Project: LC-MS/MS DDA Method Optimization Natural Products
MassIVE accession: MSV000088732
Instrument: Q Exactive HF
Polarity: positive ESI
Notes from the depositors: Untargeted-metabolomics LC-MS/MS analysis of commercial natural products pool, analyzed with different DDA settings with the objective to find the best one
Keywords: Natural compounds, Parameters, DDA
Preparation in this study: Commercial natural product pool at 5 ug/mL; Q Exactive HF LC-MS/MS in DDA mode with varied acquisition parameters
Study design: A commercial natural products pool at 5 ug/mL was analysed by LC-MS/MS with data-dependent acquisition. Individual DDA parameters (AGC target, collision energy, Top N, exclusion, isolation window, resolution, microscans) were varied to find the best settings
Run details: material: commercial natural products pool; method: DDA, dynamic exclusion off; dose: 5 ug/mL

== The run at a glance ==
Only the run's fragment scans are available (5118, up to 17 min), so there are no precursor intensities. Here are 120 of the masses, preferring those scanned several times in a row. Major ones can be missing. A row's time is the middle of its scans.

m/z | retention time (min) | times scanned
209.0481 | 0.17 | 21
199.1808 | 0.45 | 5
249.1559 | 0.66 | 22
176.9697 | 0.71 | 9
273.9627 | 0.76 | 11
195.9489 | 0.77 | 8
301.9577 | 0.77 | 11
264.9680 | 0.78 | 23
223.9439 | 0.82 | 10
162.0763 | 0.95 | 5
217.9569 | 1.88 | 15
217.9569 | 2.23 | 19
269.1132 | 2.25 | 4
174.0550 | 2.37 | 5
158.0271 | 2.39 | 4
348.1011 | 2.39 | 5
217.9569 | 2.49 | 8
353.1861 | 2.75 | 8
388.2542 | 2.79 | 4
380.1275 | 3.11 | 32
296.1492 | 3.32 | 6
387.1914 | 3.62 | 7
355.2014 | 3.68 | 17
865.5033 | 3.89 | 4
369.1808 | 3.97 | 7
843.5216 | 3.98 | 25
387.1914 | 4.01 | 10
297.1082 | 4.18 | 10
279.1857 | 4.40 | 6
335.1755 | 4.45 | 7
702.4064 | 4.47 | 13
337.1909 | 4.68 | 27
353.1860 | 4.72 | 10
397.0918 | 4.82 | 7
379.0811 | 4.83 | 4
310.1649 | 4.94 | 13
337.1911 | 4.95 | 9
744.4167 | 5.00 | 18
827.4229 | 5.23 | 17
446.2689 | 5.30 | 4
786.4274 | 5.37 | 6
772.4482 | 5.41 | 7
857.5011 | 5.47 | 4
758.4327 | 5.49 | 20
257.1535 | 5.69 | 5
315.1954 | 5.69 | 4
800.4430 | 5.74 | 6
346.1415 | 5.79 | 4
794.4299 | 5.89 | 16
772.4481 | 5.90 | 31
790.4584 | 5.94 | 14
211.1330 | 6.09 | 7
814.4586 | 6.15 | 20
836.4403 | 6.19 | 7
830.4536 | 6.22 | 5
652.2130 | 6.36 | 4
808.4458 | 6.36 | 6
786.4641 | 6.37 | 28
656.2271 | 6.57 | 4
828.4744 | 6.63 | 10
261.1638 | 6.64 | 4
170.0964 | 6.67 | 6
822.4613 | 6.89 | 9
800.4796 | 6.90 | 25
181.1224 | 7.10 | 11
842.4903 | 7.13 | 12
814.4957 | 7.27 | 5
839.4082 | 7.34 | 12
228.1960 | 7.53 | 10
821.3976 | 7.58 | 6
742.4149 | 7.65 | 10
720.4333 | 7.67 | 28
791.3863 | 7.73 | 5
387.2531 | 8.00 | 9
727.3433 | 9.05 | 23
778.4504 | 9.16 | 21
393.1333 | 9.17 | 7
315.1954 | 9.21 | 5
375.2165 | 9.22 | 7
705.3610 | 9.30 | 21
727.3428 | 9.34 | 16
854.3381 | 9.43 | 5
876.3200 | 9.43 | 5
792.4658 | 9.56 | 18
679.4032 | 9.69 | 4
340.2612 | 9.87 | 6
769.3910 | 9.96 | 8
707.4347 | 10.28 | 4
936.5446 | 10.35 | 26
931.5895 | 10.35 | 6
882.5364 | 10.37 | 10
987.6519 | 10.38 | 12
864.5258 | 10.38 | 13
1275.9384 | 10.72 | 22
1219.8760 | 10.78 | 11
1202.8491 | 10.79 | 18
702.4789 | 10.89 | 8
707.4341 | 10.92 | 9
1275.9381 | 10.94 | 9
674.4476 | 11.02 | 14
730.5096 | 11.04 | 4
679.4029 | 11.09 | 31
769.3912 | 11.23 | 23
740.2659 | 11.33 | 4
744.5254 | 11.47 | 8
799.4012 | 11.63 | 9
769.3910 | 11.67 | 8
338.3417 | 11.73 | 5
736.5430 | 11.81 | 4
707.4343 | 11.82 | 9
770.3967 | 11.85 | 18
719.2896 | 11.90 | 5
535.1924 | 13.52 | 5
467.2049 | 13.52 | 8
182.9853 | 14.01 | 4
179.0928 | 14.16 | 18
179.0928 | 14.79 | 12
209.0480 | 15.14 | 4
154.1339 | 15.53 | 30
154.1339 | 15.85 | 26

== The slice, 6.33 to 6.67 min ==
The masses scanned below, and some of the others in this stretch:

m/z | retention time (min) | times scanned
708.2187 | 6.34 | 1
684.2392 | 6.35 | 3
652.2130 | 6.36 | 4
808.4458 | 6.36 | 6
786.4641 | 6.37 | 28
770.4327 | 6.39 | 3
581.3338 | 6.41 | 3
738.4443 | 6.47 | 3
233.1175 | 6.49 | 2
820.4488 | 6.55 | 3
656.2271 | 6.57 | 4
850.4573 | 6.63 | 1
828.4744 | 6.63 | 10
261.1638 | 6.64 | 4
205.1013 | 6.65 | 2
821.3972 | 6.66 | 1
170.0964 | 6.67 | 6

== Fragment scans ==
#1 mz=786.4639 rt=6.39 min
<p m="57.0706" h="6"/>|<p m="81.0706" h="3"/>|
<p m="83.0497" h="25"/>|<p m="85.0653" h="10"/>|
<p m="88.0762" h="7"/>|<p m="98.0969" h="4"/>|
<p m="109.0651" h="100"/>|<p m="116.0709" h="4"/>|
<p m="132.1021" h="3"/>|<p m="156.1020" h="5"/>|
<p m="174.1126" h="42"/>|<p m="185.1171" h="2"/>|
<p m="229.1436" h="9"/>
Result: Level 2: Turimycin H-5 | C40H67NO14 | [M+H]+ | COC1C(O)CC(=O)OC(C)CC=CC=CC(O)C(C)CC(CC=O)C1OC1OC(C)C(OC2CC(C)(O)C(OC(=O)CC(C)C)C(C)O2)C(N(C)C)C1O. (Organooxygen compounds).
Assigned peaks: 229.1436 C12H21O4+ (piece *C1CC(C)(O)C(OC(=O)CC(C)C)C(C)O1); 185.1171 C10H17O3+; 174.1126 C8H16NO3+; 156.1020 C8H14NO2+; 132.1021 C6H14NO2+; 116.0709 C5H10NO2+; 109.0651 C7H9O+; 98.0969 C6H12N+; 88.0762 C4H10NO+; 85.0653 C5H9O+ (piece *C(=O)CC(C)C); 83.0497 C5H7O+; 81.0706 C6H9+; 57.0706 C4H9+ (piece *CC(C)C)

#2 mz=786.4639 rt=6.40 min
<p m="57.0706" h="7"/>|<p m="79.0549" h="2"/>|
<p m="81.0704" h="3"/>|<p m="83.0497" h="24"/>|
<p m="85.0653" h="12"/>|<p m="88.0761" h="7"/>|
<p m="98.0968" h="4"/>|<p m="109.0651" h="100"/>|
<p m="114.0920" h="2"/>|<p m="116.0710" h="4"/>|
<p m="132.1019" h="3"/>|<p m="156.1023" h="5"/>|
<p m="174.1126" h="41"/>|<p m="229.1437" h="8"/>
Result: Putatively Turimycin H-5 (C40H67NO14, [M+H]+): COC1C(O)CC(=O)OC(C)CC=CC=CC(O)C(C)CC(CC=O)C1OC1OC(C)C(OC2CC(C)(O)C(OC(=O)CC(C)C)C(C)O2)C(N(C)C)C1O. (Organic oxygen compounds > Organooxygen compounds).
Assigned peaks: 229.1437 C12H21O4+ (piece *C1CC(C)(O)C(OC(=O)CC(C)C)C(C)O1); 174.1126 C8H16NO3+; 156.1023 C8H14NO2+; 132.1019 C6H14NO2+; 116.0710 C5H10NO2+; 114.0920 C6H12NO+; 109.0651 C7H9O+; 98.0968 C6H12N+; 88.0761 C4H10NO+; 85.0653 C5H9O+ (piece *C(=O)CC(C)C); 83.0497 C5H7O+; 81.0704 C6H9+; 79.0549 C6H7+; 57.0706 C4H9+ (piece *CC(C)C)

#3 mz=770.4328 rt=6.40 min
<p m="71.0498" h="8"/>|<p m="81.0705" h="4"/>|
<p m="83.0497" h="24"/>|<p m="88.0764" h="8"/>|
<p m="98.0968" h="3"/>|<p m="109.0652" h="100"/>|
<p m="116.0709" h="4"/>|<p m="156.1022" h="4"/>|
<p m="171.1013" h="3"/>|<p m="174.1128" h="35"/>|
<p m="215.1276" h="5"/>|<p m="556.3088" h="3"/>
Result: Level 3: related to the [M+H]+ ion of a known compound, COC1C(O)CC(=O)OC(C)C=CC=CCC(=O)C(C)CC(CC=O)C1OC1OC(C)C(OC2CC(C)(O)C(OC(=O)CC(C)C)C(C)O2)C(N(C)C)C1O, with -CH2 (-14.0157 Da). So [M+H]+ of C39H63NO14. Probably one CH2 fewer (demethylated form or lower homolog); the site is not known.
Assigned peaks: 215.1276 C11H19O4+; 174.1128 C8H16NO3+; 171.1013 C9H15O3+; 156.1022 C8H14NO2+; 116.0709 C5H10NO2+; 109.0652 C7H9O+; 98.0968 C6H12N+; 88.0764 C4H10NO+; 83.0497 C5H7O+; 81.0705 C6H9+; 71.0498 C4H7O+

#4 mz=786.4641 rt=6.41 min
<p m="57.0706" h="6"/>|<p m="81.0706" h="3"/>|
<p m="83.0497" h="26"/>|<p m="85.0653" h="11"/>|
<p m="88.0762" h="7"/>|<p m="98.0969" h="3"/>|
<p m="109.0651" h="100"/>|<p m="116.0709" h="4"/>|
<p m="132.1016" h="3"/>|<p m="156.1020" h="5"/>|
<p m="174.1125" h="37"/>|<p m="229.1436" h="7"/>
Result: Level 2: Turimycin H-5 | C40H67NO14 | [M+H]+ | C1(C)CC=CC=CC(O)C(C)CC(CC=O)C(OC2OC(C)C(OC3CC(C)(O)C(OC(=O)CC(C)C)C(C)O3)C(N(C)C)C2O)C(OC)C(O)CC(=O)O1. Class: Organic oxygen compounds / Organooxygen compounds.
Assigned peaks: 229.1436 C12H21O4+ (piece *C1CC(C)(O)C(OC(=O)CC(C)C)C(C)O1); 174.1125 C8H16NO3+; 156.1020 C8H14NO2+; 132.1016 C6H14NO2+; 116.0709 C5H10NO2+; 109.0651 C7H9O+; 98.0969 C6H12N+; 88.0762 C4H10NO+; 85.0653 C5H9O+ (piece *C(=O)CC(C)C); 83.0497 C5H7O+; 81.0706 C6H9+; 57.0706 C4H9+ (piece *CC(C)C)

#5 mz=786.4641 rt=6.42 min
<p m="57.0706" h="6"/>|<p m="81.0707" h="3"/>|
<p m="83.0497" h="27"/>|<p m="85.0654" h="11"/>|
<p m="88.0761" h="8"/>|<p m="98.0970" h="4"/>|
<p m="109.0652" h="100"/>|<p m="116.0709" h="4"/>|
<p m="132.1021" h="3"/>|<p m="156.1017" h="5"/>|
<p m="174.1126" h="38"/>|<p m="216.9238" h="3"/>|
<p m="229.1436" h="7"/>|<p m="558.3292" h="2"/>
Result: Turimycin H-5, C40H67NO14, [M+H]+, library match (level 2). SMILES COC1C(O)CC(=O)OC(C)CC=CC=CC(O)C(C)CC(CC=O)C1OC1OC(C)C(OC2CC(C)(O)C(OC(=O)CC(C)C)C(C)O2)C(N(C)C)C1O. Class: Organic oxygen compounds / Organooxygen compounds.
Assigned peaks: 558.3292 C28H48NO10+; 229.1436 C12H21O4+ (piece *C1CC(C)(O)C(OC(=O)CC(C)C)C(C)O1); 174.1126 C8H16NO3+; 156.1017 C8H14NO2+; 132.1021 C6H14NO2+; 116.0709 C5H10NO2+; 109.0652 C7H9O+; 98.0970 C6H12N+; 88.0761 C4H10NO+; 85.0654 C5H9O+ (piece *C(=O)CC(C)C); 83.0497 C5H7O+; 81.0707 C6H9+; 57.0706 C4H9+ (piece *CC(C)C)

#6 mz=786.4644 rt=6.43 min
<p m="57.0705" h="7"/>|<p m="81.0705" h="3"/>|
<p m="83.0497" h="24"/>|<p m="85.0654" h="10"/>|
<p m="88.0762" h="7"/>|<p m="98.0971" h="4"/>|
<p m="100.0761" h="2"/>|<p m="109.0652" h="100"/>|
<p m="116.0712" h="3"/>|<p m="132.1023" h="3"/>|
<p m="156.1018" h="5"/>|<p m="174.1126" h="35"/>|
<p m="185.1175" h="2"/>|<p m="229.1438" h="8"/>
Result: Putatively Turimycin H-5 (C40H67NO14, [M+H]+): COC1C(O)CC(=O)OC(C)CC=CC=CC(O)C(C)CC(CC=O)C1OC1OC(C)C(OC2CC(C)(O)C(OC(=O)CC(C)C)C(C)O2)C(N(C)C)C1O. Belongs to Organooxygen compounds.
Assigned peaks: 229.1438 C12H21O4+ (piece *C1CC(C)(O)C(OC(=O)CC(C)C)C(C)O1); 185.1175 C10H17O3+; 174.1126 C8H16NO3+; 156.1018 C8H14NO2+; 132.1023 C6H14NO2+; 116.0712 C5H10NO2+; 109.0652 C7H9O+; 100.0761 C5H10NO+; 98.0971 C6H12N+; 88.0762 C4H10NO+; 85.0654 C5H9O+ (piece *C(=O)CC(C)C); 83.0497 C5H7O+; 81.0705 C6H9+; 57.0705 C4H9+ (piece *CC(C)C)

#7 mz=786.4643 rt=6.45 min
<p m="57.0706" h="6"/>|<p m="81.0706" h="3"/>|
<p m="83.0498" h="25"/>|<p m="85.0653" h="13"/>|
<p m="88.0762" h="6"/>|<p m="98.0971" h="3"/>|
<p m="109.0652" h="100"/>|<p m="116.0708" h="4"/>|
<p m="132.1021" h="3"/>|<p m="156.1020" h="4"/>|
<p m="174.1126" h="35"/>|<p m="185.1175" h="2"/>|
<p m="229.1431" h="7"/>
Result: [M+H]+, C40H67NO14, COC1C(O)CC(=O)OC(C)CC=CC=CC(O)C(C)CC(CC=O)C1OC1OC(C)C(OC2CC(C)(O)C(OC(=O)CC(C)C)C(C)O2)C(N(C)C)C1O, Turimycin H-5 [level 2]. (Organic oxygen compounds / Organooxygen compounds).
Assigned peaks: 229.1431 C12H21O4+ (piece *C1CC(C)(O)C(OC(=O)CC(C)C)C(C)O1); 185.1175 C10H17O3+; 174.1126 C8H16NO3+; 156.1020 C8H14NO2+; 132.1021 C6H14NO2+; 116.0708 C5H10NO2+; 109.0652 C7H9O+; 98.0971 C6H12N+; 88.0762 C4H10NO+; 85.0653 C5H9O+ (piece *C(=O)CC(C)C); 83.0498 C5H7O+; 81.0706 C6H9+; 57.0706 C4H9+ (piece *CC(C)C)

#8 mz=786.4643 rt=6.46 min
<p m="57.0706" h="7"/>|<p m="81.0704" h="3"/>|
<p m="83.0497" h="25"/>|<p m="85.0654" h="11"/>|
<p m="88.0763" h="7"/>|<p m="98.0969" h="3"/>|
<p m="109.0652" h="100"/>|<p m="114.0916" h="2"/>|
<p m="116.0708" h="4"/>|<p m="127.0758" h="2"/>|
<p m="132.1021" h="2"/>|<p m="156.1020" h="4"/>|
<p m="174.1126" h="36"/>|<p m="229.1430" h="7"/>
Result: Level 2: Turimycin H-5 | C40H67NO14 | [M+H]+ | COC1C(O)CC(=O)OC(C)CC=CC=CC(O)C(C)CC(CC=O)C1OC1OC(C)C(OC2CC(C)(O)C(OC(=O)CC(C)C)C(C)O2)C(N(C)C)C1O. Compound class: Organooxygen compounds.
Assigned peaks: 229.1430 C12H21O4+ (piece *C1CC(C)(O)C(OC(=O)CC(C)C)C(C)O1); 174.1126 C8H16NO3+; 156.1020 C8H14NO2+; 132.1021 C6H14NO2+; 127.0758 C7H11O2+; 116.0708 C5H10NO2+; 114.0916 C6H12NO+; 109.0652 C7H9O+; 98.0969 C6H12N+; 88.0763 C4H10NO+; 85.0654 C5H9O+ (piece *C(=O)CC(C)C); 83.0497 C5H7O+; 81.0704 C6H9+; 57.0706 C4H9+ (piece *CC(C)C)

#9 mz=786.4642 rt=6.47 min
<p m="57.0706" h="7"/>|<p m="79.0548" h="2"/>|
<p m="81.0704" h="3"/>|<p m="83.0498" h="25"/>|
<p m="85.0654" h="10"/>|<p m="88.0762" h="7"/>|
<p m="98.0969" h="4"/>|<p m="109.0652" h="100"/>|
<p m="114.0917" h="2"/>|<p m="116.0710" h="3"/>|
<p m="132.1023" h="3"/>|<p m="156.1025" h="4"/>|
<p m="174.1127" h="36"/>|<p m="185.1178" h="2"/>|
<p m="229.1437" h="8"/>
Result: Level 2: Turimycin H-5 | C40H67NO14 | [M+H]+ | COC1C(O)CC(=O)OC(C)CC=CC=CC(O)C(C)CC(CC=O)C1OC1OC(C)C(OC2CC(C)(O)C(OC(=O)CC(C)C)C(C)O2)C(N(C)C)C1O. (Organooxygen compounds).
Assigned peaks: 229.1437 C12H21O4+ (piece *C1CC(C)(O)C(OC(=O)CC(C)C)C(C)O1); 185.1178 C10H17O3+; 174.1127 C8H16NO3+; 156.1025 C8H14NO2+; 132.1023 C6H14NO2+; 116.0710 C5H10NO2+; 114.0917 C6H12NO+; 109.0652 C7H9O+; 98.0969 C6H12N+; 88.0762 C4H10NO+; 85.0654 C5H9O+ (piece *C(=O)CC(C)C); 83.0498 C5H7O+; 81.0704 C6H9+; 79.0548 C6H7+; 57.0706 C4H9+ (piece *CC(C)C)

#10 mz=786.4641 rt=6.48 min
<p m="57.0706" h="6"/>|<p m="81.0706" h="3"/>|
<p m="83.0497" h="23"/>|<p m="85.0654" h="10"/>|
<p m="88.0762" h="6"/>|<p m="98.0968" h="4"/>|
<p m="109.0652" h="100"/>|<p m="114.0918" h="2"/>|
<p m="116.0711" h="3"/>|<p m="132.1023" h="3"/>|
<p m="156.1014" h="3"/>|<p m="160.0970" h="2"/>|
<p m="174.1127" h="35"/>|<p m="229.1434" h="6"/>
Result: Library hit: Turimycin H-5; C40H67NO14; [M+H]+; COC1C(O)CC(=O)OC(C)CC=CC=CC(O)C(C)CC(CC=O)C1OC1OC(C)C(OC2CC(C)(O)C(OC(=O)CC(C)C)C(C)O2)C(N(C)C)C1O. (Organic oxygen compounds / Organooxygen compounds).
Assigned peaks: 229.1434 C12H21O4+ (piece *C1CC(C)(O)C(OC(=O)CC(C)C)C(C)O1); 174.1127 C8H16NO3+; 156.1014 C8H14NO2+; 132.1023 C6H14NO2+; 116.0711 C5H10NO2+; 114.0918 C6H12NO+; 109.0652 C7H9O+; 98.0968 C6H12N+; 88.0762 C4H10NO+; 85.0654 C5H9O+ (piece *C(=O)CC(C)C); 83.0497 C5H7O+; 81.0706 C6H9+; 57.0706 C4H9+ (piece *CC(C)C)

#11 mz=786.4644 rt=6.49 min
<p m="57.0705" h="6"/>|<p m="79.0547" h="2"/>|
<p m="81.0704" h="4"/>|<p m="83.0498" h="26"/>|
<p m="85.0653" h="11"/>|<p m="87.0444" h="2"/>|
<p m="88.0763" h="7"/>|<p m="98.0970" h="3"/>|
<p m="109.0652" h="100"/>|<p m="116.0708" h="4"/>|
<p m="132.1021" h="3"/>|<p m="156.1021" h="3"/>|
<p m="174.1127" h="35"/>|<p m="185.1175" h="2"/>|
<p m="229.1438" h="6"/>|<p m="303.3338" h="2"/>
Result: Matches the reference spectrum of Turimycin H-5. Formula C40H67NO14, ion [M+H]+, structure COC1C(O)CC(=O)OC(C)CC=CC=CC(O)C(C)CC(CC=O)C1OC1OC(C)C(OC2CC(C)(O)C(OC(=O)CC(C)C)C(C)O2)C(N(C)C)C1O. Compound class: Organic oxygen compounds > Organooxygen compounds.
Assigned peaks: 229.1438 C12H21O4+ (piece *C1CC(C)(O)C(OC(=O)CC(C)C)C(C)O1); 185.1175 C10H17O3+; 174.1127 C8H16NO3+; 156.1021 C8H14NO2+; 132.1021 C6H14NO2+; 116.0708 C5H10NO2+; 109.0652 C7H9O+; 98.0970 C6H12N+; 88.0763 C4H10NO+; 87.0444 C4H7O2+; 85.0653 C5H9O+ (piece *C(=O)CC(C)C); 83.0498 C5H7O+; 81.0704 C6H9+; 79.0547 C6H7+; 57.0705 C4H9+ (piece *CC(C)C)

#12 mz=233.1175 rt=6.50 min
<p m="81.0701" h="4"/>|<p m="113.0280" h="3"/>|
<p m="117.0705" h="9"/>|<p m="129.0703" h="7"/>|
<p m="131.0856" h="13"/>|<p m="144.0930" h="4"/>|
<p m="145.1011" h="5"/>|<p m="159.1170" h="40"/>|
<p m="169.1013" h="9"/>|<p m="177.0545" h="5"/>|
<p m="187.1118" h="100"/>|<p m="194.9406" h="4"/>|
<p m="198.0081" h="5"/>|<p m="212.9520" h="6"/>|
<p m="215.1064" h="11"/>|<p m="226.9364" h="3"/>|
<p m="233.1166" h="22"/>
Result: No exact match. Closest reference: 8,9-epoxy-14-oxo-germacra-1,10E,4,5Z,7,11-trienolide, C=C1C(=O)OC2C=C(C)CCC=C(C=O)C3OC3C12 ([M+H]+ 261.1121), shifted by -27.9949 (-CO). Likely C14H16O3, observed as [M+H]+. The formula is firmer than the structure.
Assigned peaks: 233.1166 C14H17O3+ (precursor); 215.1064 C14H15O2+ loss of H2O; 187.1118 C13H15O+ loss of CH2O2; 169.1013 C13H13+ loss of CH2O2 + H2O; 159.1170 C12H15+ loss of C2H2O3; 145.1011 C11H13+ loss of C3H4O3; 131.0856 C10H11+ loss of C4H6O3; 81.0701 C6H9+ loss of C8H8O3

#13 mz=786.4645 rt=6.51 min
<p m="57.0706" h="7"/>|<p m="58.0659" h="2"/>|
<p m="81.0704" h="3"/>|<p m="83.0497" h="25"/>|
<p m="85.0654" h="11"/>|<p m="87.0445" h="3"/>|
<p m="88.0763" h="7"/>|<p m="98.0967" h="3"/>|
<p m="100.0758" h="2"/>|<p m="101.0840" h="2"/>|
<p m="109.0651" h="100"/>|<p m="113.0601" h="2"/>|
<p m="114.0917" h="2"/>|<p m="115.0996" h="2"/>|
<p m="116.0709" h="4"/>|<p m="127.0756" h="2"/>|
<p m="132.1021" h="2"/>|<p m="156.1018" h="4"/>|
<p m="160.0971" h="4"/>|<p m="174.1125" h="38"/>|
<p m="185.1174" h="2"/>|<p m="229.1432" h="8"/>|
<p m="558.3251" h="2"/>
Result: Neutral formula C40H67NO14 ([M+H]+); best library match Turimycin H-5, SMILES COC1C(O)CC(=O)OC(C)CC=CC=CC(O)C(C)CC(CC=O)C1OC1OC(C)C(OC2CC(C)(O)C(OC(=O)CC(C)C)C(C)O2)C(N(C)C)C1O. Belongs to Organooxygen compounds.
Assigned peaks: 229.1432 C12H21O4+ (piece *C1CC(C)(O)C(OC(=O)CC(C)C)C(C)O1); 185.1174 C10H17O3+; 174.1125 C8H16NO3+; 156.1018 C8H14NO2+; 132.1021 C6H14NO2+; 127.0756 C7H11O2+; 116.0709 C5H10NO2+; 114.0917 C6H12NO+; 109.0651 C7H9O+; 100.0758 C5H10NO+; 98.0967 C6H12N+; 88.0763 C4H10NO+; 87.0445 C4H7O2+; 85.0654 C5H9O+ (piece *C(=O)CC(C)C); 83.0497 C5H7O+; 81.0704 C6H9+; 58.0659 C3H8N+; 57.0706 C4H9+ (piece *CC(C)C)

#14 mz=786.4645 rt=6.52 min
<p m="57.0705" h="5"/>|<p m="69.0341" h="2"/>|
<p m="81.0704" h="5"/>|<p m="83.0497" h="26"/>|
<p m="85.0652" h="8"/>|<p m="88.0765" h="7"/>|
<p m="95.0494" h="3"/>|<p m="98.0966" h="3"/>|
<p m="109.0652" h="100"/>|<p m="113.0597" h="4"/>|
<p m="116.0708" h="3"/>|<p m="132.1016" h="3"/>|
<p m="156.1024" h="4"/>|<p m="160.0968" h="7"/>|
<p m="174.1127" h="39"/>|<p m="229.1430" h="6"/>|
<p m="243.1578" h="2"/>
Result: Putatively Turimycin H-5 (C40H67NO14, [M+H]+): COC1C(O)CC(=O)OC(C)CC=CC=CC(O)C(C)CC(CC=O)C1OC1OC(C)C(OC2CC(C)(O)C(OC(=O)CC(C)C)C(C)O2)C(N(C)C)C1O. Compound class: Organic oxygen compounds > Organooxygen compounds.
Assigned peaks: 229.1430 C12H21O4+ (piece *C1CC(C)(O)C(OC(=O)CC(C)C)C(C)O1); 174.1127 C8H16NO3+; 156.1024 C8H14NO2+; 132.1016 C6H14NO2+; 116.0708 C5H10NO2+; 109.0652 C7H9O+; 98.0966 C6H12N+; 88.0765 C4H10NO+; 85.0652 C5H9O+ (piece *C(=O)CC(C)C); 83.0497 C5H7O+; 81.0704 C6H9+; 57.0705 C4H9+ (piece *CC(C)C)

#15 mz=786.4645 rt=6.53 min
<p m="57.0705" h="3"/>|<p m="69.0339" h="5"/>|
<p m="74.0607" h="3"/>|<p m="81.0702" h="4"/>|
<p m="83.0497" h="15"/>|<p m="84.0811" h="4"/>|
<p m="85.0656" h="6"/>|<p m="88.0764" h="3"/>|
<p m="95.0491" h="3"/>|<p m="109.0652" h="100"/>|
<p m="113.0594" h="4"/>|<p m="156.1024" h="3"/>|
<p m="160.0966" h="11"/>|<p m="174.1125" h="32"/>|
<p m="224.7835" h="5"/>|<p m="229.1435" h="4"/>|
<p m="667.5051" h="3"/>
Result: Level 3: C40H67NO14 | [M+H]+ | Turimycin H-5 or isomer | COC1C(O)CC(=O)OC(C)CC=CC=CC(O)C(C)CC(CC=O)C1OC1OC(C)C(OC2CC(C)(O)C(OC(=O)CC(C)C)C(C)O2)C(N(C)C)C1O. Belongs to Organooxygen compounds.
Assigned peaks: 229.1435 C12H21O4+; 174.1125 C8H16NO3+; 156.1024 C8H14NO2+; 109.0652 C7H9O+; 88.0764 C4H10NO+; 85.0656 C5H9O+; 84.0811 C5H10N+; 83.0497 C5H7O+; 81.0702 C6H9+; 57.0705 C4H9+

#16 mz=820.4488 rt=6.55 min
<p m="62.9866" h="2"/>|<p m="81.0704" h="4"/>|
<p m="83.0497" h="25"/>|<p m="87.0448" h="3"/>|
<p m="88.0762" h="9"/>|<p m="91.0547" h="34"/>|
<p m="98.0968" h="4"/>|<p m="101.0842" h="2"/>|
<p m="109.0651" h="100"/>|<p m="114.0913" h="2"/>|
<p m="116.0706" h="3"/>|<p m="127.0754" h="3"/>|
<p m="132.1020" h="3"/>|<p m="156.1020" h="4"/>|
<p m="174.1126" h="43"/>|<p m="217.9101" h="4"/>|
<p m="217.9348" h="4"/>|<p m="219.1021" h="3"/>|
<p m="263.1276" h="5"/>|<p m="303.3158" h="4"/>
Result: Ion formula C43H66NO14+; adduct and structure open. Confidence 0.93. Class: Organooxygen compounds.
Assigned peaks: 263.1276 C15H19O4+; 174.1126 C8H16NO3+; 109.0651 C7H9O+; 98.0968 C6H12N+; 91.0547 C7H7+; 88.0762 C4H10NO+; 83.0497 C5H7O+

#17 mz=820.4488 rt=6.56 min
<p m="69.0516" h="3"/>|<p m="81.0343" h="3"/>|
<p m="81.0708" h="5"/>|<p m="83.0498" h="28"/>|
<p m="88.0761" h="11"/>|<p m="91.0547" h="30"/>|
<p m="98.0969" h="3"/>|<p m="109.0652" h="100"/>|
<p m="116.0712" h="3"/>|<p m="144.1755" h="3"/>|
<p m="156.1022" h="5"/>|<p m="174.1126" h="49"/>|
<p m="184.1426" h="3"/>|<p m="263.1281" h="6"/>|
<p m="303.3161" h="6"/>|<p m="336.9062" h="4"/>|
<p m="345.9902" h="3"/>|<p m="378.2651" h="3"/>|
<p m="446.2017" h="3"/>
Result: C43H66NO14+; most likely C43H65NO14 as [M+H]+. No structure assigned. Confidence 0.93. Class: Organooxygen compounds.
Assigned peaks: 263.1281 C15H19O4+; 174.1126 C8H16NO3+; 156.1022 C8H14NO2+; 109.0652 C7H9O+; 91.0547 C7H7+; 88.0761 C4H10NO+; 83.0498 C5H7O+; 81.0708 C6H9+
Possible structures for C43H65NO14 [M+H]+ (probability): COC1C(O)CC(=O)OC(C)CC=CC=CC(O)C(C)CC(CC=O)C1OC1OC(C)C(OC2CC(C)(O)C(OC(=O)Cc3ccccc3)C(C)O2)C(N(C)C)C1O (in silico) 0.20; something else 0.80

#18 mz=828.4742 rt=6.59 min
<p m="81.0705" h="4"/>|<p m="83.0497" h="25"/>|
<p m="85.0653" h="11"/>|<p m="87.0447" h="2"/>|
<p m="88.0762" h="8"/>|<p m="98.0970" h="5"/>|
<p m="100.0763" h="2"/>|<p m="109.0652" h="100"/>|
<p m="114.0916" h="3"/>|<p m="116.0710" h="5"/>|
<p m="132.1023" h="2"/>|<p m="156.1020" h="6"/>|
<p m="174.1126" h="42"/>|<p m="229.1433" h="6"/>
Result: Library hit: josamycin; C42H69NO15; [M+H]+; C1(OC2CC(C)(O)C(OC(=O)CC(C)C)C(C)O2)C(C)OC(OC2C(CC=O)CC(C)C(O)C=CC=CCC(C)OC(=O)CC(OC(C)=O)C2OC)C(O)C1N(C)C. Compound class: Organic oxygen compounds > Organooxygen compounds.
Assigned peaks: 229.1433 C12H21O4+ (piece *C1CC(C)(O)C(OC(=O)CC(C)C)C(C)O1); 174.1126 C8H16NO3+; 156.1020 C8H14NO2+; 132.1023 C6H14NO2+; 116.0710 C5H10NO2+; 114.0916 C6H12NO+; 109.0652 C7H9O+; 100.0763 C5H10NO+; 98.0970 C6H12N+; 88.0762 C4H10NO+; 87.0447 C4H7O2+; 85.0653 C5H9O+ (piece *C(=O)CC(C)C); 83.0497 C5H7O+; 81.0705 C6H9+

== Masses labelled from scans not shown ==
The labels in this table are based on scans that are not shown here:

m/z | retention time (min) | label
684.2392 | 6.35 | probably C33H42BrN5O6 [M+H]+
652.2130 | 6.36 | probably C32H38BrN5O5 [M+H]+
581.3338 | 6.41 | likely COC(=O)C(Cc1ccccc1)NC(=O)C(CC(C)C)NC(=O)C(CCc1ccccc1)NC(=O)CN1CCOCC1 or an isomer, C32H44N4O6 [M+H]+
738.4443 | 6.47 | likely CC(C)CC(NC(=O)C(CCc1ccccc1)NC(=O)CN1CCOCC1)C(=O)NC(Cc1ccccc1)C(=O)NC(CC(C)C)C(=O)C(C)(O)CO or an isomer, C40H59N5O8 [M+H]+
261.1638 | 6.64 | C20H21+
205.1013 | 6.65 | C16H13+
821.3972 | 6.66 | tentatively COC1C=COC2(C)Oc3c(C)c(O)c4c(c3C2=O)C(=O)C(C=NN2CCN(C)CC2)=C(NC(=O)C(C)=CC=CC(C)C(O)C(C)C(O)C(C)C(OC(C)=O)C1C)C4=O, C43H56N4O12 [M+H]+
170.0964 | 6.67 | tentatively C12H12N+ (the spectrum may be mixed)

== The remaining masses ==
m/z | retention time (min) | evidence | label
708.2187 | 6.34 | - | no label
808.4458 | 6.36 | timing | probably [M+Na]+ of the molecule that gives 786.4641 (putatively Turimycin H-5)
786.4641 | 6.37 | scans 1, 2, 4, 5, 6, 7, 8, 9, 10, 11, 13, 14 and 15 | putatively Turimycin H-5, C40H67NO14 [M+H]+
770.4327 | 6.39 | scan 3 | probably C39H63NO14 [M+H]+
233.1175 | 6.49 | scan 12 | probably C14H16O3 [M+H]+
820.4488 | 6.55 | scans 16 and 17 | probably C43H65NO14 [M+H]+
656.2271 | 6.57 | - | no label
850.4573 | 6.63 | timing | probably [M+Na]+ of the molecule that gives 828.4744 (putatively josamycin)
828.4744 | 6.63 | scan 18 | putatively josamycin, C42H69NO15 [M+H]+

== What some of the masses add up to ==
- At 6.37 min, 2 masses probably come from one molecule, putatively Turimycin H-5 (C40H67NO14): 786.4641 [M+H]+ and 808.4458 [M+Na]+.
- At 6.63 min, 2 masses probably come from one molecule, putatively josamycin (C42H69NO15): 828.4744 [M+H]+ and 850.4573 [M+Na]+.